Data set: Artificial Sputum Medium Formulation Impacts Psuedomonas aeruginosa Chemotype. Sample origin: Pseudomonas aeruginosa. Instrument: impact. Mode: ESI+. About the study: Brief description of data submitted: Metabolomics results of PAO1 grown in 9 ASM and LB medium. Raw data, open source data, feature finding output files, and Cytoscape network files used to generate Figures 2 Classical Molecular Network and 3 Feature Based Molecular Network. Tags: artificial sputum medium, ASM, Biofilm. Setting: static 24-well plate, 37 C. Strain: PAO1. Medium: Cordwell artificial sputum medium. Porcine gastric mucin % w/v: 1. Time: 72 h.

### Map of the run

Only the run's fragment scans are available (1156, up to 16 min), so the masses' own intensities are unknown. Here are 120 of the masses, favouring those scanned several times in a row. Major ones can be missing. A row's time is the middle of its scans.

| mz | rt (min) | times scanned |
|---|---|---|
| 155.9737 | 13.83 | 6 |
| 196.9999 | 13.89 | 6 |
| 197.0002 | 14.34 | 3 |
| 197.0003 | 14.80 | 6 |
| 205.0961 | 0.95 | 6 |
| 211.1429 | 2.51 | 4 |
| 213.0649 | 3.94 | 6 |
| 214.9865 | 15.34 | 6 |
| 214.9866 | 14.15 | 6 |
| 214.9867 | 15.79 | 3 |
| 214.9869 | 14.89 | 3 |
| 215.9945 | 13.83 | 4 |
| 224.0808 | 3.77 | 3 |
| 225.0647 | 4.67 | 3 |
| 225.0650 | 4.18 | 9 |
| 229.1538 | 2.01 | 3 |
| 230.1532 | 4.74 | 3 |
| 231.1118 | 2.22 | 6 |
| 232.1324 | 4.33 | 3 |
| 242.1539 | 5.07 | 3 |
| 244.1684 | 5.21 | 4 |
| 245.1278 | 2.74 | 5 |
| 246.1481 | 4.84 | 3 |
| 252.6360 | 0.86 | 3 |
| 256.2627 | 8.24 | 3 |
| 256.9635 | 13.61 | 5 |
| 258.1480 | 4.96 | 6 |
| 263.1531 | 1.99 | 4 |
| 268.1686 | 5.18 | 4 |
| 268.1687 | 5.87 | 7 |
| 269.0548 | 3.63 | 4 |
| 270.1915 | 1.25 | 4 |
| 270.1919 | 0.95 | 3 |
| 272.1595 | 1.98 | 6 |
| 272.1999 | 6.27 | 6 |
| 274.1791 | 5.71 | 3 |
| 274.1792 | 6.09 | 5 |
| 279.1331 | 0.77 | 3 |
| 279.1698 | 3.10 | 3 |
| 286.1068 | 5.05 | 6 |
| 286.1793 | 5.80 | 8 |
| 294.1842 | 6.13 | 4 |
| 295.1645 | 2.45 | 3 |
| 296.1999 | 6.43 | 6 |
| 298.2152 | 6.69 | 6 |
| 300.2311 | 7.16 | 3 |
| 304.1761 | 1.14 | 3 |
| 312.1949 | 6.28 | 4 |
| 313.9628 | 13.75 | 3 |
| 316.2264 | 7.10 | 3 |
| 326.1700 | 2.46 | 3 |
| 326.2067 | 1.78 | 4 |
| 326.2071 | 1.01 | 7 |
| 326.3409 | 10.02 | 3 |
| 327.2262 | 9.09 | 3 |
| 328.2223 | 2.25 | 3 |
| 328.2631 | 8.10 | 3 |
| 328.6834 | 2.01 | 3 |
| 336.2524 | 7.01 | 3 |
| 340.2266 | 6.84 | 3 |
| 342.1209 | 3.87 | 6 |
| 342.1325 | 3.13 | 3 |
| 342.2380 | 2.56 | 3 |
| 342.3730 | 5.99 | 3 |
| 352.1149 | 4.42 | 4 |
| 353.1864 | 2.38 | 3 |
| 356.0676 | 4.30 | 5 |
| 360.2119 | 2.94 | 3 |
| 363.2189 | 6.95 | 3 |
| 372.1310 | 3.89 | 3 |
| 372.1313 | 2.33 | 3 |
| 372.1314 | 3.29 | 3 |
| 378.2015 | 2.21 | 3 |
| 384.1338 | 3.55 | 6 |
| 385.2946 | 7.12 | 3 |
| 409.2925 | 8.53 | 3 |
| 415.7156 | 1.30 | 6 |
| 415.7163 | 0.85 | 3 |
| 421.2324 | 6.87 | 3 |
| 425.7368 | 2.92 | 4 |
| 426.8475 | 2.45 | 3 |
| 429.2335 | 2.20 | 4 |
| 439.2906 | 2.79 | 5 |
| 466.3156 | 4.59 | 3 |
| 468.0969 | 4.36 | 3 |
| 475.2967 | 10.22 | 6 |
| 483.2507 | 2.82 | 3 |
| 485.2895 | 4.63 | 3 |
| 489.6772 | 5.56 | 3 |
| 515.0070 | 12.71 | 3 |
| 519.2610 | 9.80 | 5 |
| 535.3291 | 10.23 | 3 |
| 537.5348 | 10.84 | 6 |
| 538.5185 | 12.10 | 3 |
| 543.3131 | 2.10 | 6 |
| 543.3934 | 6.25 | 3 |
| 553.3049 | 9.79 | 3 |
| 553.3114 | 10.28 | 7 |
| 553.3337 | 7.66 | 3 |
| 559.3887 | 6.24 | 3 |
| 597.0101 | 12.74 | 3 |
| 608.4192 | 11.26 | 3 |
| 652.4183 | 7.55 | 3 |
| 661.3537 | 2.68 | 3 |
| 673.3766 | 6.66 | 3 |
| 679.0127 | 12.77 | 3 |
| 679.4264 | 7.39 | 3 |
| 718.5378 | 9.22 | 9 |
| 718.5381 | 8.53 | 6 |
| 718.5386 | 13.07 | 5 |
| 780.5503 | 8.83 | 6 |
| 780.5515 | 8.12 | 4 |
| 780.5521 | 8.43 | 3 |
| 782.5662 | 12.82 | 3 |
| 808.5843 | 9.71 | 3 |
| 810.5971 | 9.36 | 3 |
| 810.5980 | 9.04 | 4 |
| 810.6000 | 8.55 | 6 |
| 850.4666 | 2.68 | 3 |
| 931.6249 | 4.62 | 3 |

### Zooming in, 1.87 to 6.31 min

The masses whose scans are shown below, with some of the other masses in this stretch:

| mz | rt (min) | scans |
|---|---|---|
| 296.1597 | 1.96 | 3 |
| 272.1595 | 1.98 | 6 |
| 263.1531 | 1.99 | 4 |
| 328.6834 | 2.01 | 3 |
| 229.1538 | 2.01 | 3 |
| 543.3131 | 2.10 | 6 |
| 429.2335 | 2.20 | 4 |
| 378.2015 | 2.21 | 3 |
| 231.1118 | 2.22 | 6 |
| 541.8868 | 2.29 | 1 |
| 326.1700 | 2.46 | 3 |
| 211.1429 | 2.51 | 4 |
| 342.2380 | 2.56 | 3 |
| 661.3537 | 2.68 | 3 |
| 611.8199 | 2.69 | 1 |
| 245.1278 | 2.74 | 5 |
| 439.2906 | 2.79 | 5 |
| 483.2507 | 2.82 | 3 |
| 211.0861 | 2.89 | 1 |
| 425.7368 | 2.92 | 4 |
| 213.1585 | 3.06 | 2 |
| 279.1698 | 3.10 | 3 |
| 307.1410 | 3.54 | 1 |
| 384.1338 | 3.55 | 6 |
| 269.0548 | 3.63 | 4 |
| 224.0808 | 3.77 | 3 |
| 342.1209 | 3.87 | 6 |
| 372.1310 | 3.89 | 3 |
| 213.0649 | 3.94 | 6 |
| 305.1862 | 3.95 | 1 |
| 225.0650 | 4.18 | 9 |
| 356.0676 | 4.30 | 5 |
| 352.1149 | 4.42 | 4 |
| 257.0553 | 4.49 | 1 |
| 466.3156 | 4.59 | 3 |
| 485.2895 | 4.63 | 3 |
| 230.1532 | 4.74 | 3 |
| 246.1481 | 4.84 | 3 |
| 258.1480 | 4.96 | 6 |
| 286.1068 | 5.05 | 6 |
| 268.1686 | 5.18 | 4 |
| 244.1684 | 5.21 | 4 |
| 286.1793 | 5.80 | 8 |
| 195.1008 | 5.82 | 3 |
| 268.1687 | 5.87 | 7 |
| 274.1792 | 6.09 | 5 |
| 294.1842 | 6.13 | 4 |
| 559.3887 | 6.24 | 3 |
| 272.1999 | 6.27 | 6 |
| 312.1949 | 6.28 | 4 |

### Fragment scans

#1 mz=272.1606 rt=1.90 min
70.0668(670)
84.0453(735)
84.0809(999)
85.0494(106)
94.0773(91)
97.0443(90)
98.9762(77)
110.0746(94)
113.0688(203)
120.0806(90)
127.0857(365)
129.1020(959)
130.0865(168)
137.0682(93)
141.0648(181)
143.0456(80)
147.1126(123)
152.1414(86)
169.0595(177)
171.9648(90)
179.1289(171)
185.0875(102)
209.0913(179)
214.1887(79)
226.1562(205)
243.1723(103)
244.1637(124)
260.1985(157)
Ion formula probably C12H22N3O4+.

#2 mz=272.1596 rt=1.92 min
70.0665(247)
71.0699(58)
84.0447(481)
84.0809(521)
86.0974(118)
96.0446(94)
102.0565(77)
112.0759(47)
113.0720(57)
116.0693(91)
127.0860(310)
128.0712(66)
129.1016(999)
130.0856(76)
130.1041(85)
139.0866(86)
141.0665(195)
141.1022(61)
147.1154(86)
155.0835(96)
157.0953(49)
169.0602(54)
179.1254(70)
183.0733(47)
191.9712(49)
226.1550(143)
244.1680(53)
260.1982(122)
Assigned ions: 129.1016 C6H13N2O+, 127.0860 C6H11N2O+, 84.0809 C5H10N+, 84.0447 C4H6NO+. Ion formula probably C12H22N3O4+.

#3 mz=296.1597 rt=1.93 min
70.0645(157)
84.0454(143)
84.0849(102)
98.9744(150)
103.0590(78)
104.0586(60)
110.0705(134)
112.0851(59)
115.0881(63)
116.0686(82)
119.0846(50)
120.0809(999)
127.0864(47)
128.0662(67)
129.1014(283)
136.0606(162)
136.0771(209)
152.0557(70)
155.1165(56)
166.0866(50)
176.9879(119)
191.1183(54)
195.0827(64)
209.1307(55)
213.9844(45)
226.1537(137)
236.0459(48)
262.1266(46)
Ion formula probably C14H22N3O4+. A better scan would help confirm this.

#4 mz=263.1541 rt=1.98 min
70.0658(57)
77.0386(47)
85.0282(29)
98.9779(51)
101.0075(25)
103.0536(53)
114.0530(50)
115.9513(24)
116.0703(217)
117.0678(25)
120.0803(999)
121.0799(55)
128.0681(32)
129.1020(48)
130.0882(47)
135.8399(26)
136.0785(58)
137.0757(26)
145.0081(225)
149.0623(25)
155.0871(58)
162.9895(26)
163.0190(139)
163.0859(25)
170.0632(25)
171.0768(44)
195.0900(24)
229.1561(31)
Ranked ion formulas (unconfirmed): C18H19N2+, score 0.19. Small ions: 116.0703 C5H10NO2+, 103.0536 C8H7+, 70.0658 C4H8N+.

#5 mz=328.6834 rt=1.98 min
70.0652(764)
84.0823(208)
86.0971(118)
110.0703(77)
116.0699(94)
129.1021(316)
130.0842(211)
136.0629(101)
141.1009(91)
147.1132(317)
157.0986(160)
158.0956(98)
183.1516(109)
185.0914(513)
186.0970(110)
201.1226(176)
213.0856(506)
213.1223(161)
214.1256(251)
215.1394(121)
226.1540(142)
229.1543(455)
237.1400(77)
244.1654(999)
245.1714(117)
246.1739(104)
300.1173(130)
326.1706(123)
Small ions: 116.0699 C5H10NO2+, 86.0971 C5H12N+, 70.0652 C4H8N+. Often a marker: 70.0652 (proline immonium); isomers are possible.

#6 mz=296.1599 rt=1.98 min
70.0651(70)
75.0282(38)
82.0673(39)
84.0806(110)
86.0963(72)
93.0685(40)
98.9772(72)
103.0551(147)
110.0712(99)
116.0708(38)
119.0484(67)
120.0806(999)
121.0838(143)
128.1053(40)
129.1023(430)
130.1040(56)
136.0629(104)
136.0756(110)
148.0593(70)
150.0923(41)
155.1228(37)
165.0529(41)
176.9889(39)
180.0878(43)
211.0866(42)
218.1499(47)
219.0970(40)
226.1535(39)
Ion formula probably C14H22N3O4+. A better scan would help confirm this.

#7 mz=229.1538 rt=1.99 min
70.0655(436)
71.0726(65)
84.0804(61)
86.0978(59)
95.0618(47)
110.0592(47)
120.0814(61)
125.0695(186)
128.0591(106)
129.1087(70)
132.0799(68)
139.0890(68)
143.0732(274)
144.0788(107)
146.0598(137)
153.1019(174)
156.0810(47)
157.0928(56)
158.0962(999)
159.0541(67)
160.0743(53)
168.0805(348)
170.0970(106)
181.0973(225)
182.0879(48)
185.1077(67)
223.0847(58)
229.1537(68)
Ion C11H21N2O3+, likely [M+H]+ of C11H20N2O3; structure open. Class: Carboxylic acids and derivatives. A better scan would help confirm this.

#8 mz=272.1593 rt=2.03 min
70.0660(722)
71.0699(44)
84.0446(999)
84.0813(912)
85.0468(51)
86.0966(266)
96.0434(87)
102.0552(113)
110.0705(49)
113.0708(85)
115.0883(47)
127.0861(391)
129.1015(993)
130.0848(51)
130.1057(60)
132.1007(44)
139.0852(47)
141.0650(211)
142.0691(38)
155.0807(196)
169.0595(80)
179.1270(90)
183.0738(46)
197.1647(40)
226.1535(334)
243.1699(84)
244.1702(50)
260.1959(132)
Fragment formulas: 226.1535 C11H20N3O2+, 129.1015 C6H13N2O+, 127.0861 C6H11N2O+, 84.0813 C5H10N+, 84.0446 C4H6NO+, 70.0660 C4H8N+. Ion formula probably C12H22N3O4+.

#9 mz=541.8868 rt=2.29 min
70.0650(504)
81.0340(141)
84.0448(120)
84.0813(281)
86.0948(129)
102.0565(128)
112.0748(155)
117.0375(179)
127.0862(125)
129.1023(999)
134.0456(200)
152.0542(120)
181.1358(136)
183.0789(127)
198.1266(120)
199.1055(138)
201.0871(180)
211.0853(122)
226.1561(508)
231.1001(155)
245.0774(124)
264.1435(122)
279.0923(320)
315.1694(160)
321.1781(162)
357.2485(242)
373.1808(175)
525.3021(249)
Small ions: 129.1023 C6H13N2O+, 86.0948 C5H12N+, 84.0813 C5H10N+, 81.0340 C5H5O+, 70.0650 C4H8N+. Often a marker: 84.0813 (lysine or pipecolate immonium), 70.0650 (proline immonium); isomers are possible.

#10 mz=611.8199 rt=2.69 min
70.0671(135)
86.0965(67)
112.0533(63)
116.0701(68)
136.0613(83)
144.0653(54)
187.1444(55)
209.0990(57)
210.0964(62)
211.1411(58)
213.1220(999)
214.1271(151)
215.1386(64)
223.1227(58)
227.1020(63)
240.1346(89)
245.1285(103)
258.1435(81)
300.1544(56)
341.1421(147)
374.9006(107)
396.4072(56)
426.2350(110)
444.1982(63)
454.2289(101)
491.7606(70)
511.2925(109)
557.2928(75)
Small ions: 144.0653 C6H10NO3+, 116.0701 C5H10NO2+, 86.0965 C5H12N+.

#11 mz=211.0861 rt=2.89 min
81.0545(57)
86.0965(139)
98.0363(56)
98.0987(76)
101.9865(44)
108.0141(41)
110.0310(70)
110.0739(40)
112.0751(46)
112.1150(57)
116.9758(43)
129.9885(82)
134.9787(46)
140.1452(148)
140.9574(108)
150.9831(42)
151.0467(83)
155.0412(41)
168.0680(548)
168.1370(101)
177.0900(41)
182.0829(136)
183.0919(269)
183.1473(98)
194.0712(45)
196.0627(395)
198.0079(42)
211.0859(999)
Ion C13H11N2O+, likely [M+H]+ of C13H10N2O; structure open.
Possible structures (probability):
- Pyocyanin, C[n+]1c2ccccc2nc2c([O-])cccc21 as [M+H]+ (0.36)
- C[n+]1c2ccccc2nc2cc(O)ccc21 as [M]+ (0.08)
- none of these (0.56)

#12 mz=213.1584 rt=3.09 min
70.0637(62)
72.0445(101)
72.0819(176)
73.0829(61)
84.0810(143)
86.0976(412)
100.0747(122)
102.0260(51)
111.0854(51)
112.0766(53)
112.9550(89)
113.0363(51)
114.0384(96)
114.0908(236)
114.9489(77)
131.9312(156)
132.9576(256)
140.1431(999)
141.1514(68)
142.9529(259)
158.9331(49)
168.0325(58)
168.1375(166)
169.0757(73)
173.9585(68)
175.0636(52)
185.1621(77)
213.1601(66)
Fragments: 168.1375 C10H18NO+, 140.1431 C9H18N+, 114.0908 C6H12NO+, 100.0747 C5H10NO+, 84.0810 C5H10N+, 72.0445 C3H6NO+. The ion is C11H21N2O2+. Class: Carboxylic acids and derivatives.

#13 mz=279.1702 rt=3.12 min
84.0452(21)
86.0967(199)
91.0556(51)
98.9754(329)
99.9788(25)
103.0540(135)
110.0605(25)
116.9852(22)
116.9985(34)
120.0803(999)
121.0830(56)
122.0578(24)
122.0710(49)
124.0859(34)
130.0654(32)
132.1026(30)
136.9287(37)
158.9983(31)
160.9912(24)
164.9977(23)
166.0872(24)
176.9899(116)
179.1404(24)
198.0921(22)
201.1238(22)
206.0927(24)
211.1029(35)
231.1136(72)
Ion C15H23N2O3+, likely [M+H]+ of C15H22N2O3; structure open. Class: Carboxylic acids and derivatives.

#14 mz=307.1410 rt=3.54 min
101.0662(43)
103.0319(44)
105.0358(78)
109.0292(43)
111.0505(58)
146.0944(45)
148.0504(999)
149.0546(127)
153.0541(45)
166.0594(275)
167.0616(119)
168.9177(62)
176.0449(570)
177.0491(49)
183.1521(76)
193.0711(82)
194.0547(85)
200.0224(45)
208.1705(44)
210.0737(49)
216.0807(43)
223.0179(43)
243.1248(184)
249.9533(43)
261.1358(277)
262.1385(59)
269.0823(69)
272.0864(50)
Mass differences fit CH2O2 to 261.1358, CH2O2 + H2O to 243.1248.

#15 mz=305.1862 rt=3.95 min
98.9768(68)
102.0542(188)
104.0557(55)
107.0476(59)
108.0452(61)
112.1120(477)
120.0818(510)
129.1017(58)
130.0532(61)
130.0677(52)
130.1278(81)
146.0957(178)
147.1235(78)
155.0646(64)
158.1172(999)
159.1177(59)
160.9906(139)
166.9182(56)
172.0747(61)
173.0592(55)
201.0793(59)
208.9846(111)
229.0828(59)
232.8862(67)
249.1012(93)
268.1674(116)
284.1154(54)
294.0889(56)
Fragments: 158.1172 C8H16NO2+, 146.0957 C10H12N+, 112.1120 C7H14N+, 102.0542 C4H8NO2+. The ion is C17H25N2O3+. Class: Carboxylic acids and derivatives.
Possible structures for C17H24N2O3 [M+H]+ (probability):
- CC(C)CC(NC(C)C(=O)N1CCc2ccccc21)C(=O)O (in silico) (0.07)
- Ethylaminobenzylmethylcarbonyl group, CCCCC(C(=O)O)N1CCNC(Cc2ccccc2)C1=O (0.07)
- none of these (0.86)

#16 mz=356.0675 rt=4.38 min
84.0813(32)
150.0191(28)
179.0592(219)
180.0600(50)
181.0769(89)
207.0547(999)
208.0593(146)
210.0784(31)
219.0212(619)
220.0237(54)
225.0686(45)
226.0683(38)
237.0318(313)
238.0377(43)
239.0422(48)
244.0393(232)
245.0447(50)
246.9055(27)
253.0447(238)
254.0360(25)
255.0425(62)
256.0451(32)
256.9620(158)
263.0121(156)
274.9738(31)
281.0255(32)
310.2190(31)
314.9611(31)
C15H13F3N3O2S+ fits the precursor's mass; [M+H]+ of C15H12F3N3O2S. Structure not assigned.

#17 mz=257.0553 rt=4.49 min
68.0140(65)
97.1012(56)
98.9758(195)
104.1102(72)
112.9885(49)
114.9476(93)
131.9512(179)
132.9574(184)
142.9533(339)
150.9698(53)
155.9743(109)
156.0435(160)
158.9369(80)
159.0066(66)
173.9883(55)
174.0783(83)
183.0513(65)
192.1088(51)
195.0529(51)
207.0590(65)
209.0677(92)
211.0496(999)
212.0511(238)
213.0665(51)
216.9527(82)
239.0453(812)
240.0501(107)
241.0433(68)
Fragments: 239.0453 C13H7N2O3+, 211.0496 C12H7N2O2+, 156.0435 C10H6NO+, 68.0140 C3H2NO+. Ion C13H9N2O4+, likely [M+H]+ of C13H8N2O4; structure open.

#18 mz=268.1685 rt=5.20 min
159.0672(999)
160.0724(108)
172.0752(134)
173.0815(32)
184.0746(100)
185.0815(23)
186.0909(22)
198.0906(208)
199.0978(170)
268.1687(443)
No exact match. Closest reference: 2-(hept-2-en-1-yl)quinolin-4(1H)-one, CCCCC=CCc1cc(=O)c2ccccc2[nH]1 ([M+H]+ 242.1539), shifted by +26.0157 (+C2H2). That gives C18H21NO ([M+H]+). Suggests C2H2 more (two carbons and a double bond). The formula is firmer than the structure.

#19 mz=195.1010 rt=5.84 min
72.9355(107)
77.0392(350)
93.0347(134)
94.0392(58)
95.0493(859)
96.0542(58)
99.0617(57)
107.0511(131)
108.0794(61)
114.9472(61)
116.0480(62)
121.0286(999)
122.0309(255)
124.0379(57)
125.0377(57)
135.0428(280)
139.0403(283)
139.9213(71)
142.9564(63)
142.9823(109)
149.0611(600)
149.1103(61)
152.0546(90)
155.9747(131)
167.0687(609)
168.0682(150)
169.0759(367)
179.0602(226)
Ion C11H15O3+, likely [M+H]+ of C11H14O3; structure open. Class: Benzene and substituted derivatives.
Possible structures for C11H14O3 [M+H]+ (probability):
- Butyl paraben, CCCCOC(=O)c1ccc(O)cc1 (0.10)
- butyl 6-oxocyclohexa-1,3-diene-1-carboxylate, CCCCOC(=O)C1=CC=CCC1=O (0.07)
- Ethyl 4-ethoxybenzoate, CCOC(=O)c1ccc(OCC)cc1 (0.06)
- Isobutyl 4-hydroxybenzoate, CC(C)COC(=O)c1ccc(O)cc1 (0.05)
- none of these (0.72)

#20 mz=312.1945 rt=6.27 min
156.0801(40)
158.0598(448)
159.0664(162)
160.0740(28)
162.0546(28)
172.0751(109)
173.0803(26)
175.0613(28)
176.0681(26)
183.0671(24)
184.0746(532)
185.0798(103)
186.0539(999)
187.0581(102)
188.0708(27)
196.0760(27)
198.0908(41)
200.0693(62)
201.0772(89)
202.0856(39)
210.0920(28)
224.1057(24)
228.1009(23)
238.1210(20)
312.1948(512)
Fragment formulas: 186.0539 C11H8NO2+, 158.0598 C10H8NO+. Formula only (level 4): C20H25NO2, [M+H]+.

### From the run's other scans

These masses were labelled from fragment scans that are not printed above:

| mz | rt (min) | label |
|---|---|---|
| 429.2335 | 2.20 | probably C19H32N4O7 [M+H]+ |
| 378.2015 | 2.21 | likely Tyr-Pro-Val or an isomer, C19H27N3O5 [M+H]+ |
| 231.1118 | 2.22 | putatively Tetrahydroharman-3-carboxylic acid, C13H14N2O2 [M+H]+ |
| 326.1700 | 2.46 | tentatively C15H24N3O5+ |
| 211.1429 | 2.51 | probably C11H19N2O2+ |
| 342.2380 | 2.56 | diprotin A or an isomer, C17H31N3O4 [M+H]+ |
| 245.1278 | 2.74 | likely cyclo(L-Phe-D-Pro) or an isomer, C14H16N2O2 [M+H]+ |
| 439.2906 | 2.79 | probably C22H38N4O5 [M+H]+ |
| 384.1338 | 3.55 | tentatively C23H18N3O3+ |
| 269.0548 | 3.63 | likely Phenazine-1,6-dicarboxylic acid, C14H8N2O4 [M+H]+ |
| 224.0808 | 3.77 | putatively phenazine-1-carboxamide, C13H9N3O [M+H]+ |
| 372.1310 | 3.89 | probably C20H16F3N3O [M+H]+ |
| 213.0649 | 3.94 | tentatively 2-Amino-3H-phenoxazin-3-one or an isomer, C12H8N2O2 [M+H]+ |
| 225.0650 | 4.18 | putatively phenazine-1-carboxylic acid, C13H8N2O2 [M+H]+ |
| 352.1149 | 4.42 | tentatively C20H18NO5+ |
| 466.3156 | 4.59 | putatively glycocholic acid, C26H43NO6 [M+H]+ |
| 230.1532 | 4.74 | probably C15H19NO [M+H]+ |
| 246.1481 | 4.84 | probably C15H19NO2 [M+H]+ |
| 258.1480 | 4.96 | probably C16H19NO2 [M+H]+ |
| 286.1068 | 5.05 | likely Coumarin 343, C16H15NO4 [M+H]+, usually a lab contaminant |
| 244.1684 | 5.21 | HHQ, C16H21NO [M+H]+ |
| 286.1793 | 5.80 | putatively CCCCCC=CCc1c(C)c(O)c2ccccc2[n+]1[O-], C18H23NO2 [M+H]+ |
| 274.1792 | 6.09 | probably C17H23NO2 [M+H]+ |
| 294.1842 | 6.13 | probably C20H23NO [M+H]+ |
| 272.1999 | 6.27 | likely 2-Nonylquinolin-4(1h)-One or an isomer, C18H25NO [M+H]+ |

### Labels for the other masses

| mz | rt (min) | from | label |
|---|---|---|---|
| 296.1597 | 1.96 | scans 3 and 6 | tentatively C14H22N3O4+ |
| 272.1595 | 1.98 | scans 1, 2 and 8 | tentatively C12H22N3O4+ |
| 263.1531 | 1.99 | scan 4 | unassigned |
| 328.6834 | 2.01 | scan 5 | unassigned |
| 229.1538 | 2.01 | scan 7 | probably C11H20N2O3 [M+H]+ |
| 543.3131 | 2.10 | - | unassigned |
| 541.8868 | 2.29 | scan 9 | unassigned |
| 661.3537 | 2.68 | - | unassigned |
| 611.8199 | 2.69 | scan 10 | unassigned |
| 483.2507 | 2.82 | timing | probably [M+2Na-H]+ of the molecule that gives 439.2906 (C22H38N4O5) |
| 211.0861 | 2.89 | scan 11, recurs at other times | probably C13H10N2O [M+H]+ (perhaps background, or a peak's tail) |
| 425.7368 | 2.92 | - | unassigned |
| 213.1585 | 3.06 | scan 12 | C11H21N2O2+ |
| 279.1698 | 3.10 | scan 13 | probably C15H22N2O3 [M+H]+ |
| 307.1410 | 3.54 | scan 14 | unassigned |
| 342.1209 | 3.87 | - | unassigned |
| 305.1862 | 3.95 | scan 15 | C17H25N2O3+ |
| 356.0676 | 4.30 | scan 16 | probably C15H12F3N3O2S [M+H]+ |
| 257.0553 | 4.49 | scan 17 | probably C13H8N2O4 [M+H]+ |
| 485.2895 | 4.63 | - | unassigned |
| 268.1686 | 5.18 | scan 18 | probably C18H21NO [M+H]+ |
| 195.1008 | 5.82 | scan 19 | probably C11H14O3 [M+H]+ |
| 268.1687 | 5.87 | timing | probably [M+H-H2O]+ of the molecule that gives 286.1793 (putatively CCCCCC=CCc1c(C)c(O)c2ccccc2[n+]1[O-]) |
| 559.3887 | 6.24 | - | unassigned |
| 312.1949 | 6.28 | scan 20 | probably C20H25NO2 [M+H]+ |

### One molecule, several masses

- At 2.79 min, 2 masses probably come from one molecule, C22H38N4O5: 439.2906 [M+H]+ and 483.2507 [M+2Na-H]+.
- At 5.80 min, 2 masses probably come from one molecule, putatively CCCCCC=CCc1c(C)c(O)c2ccccc2[n+]1[O-] (C18H23NO2): 286.1793 [M+H]+ and 268.1687 [M+H-H2O]+.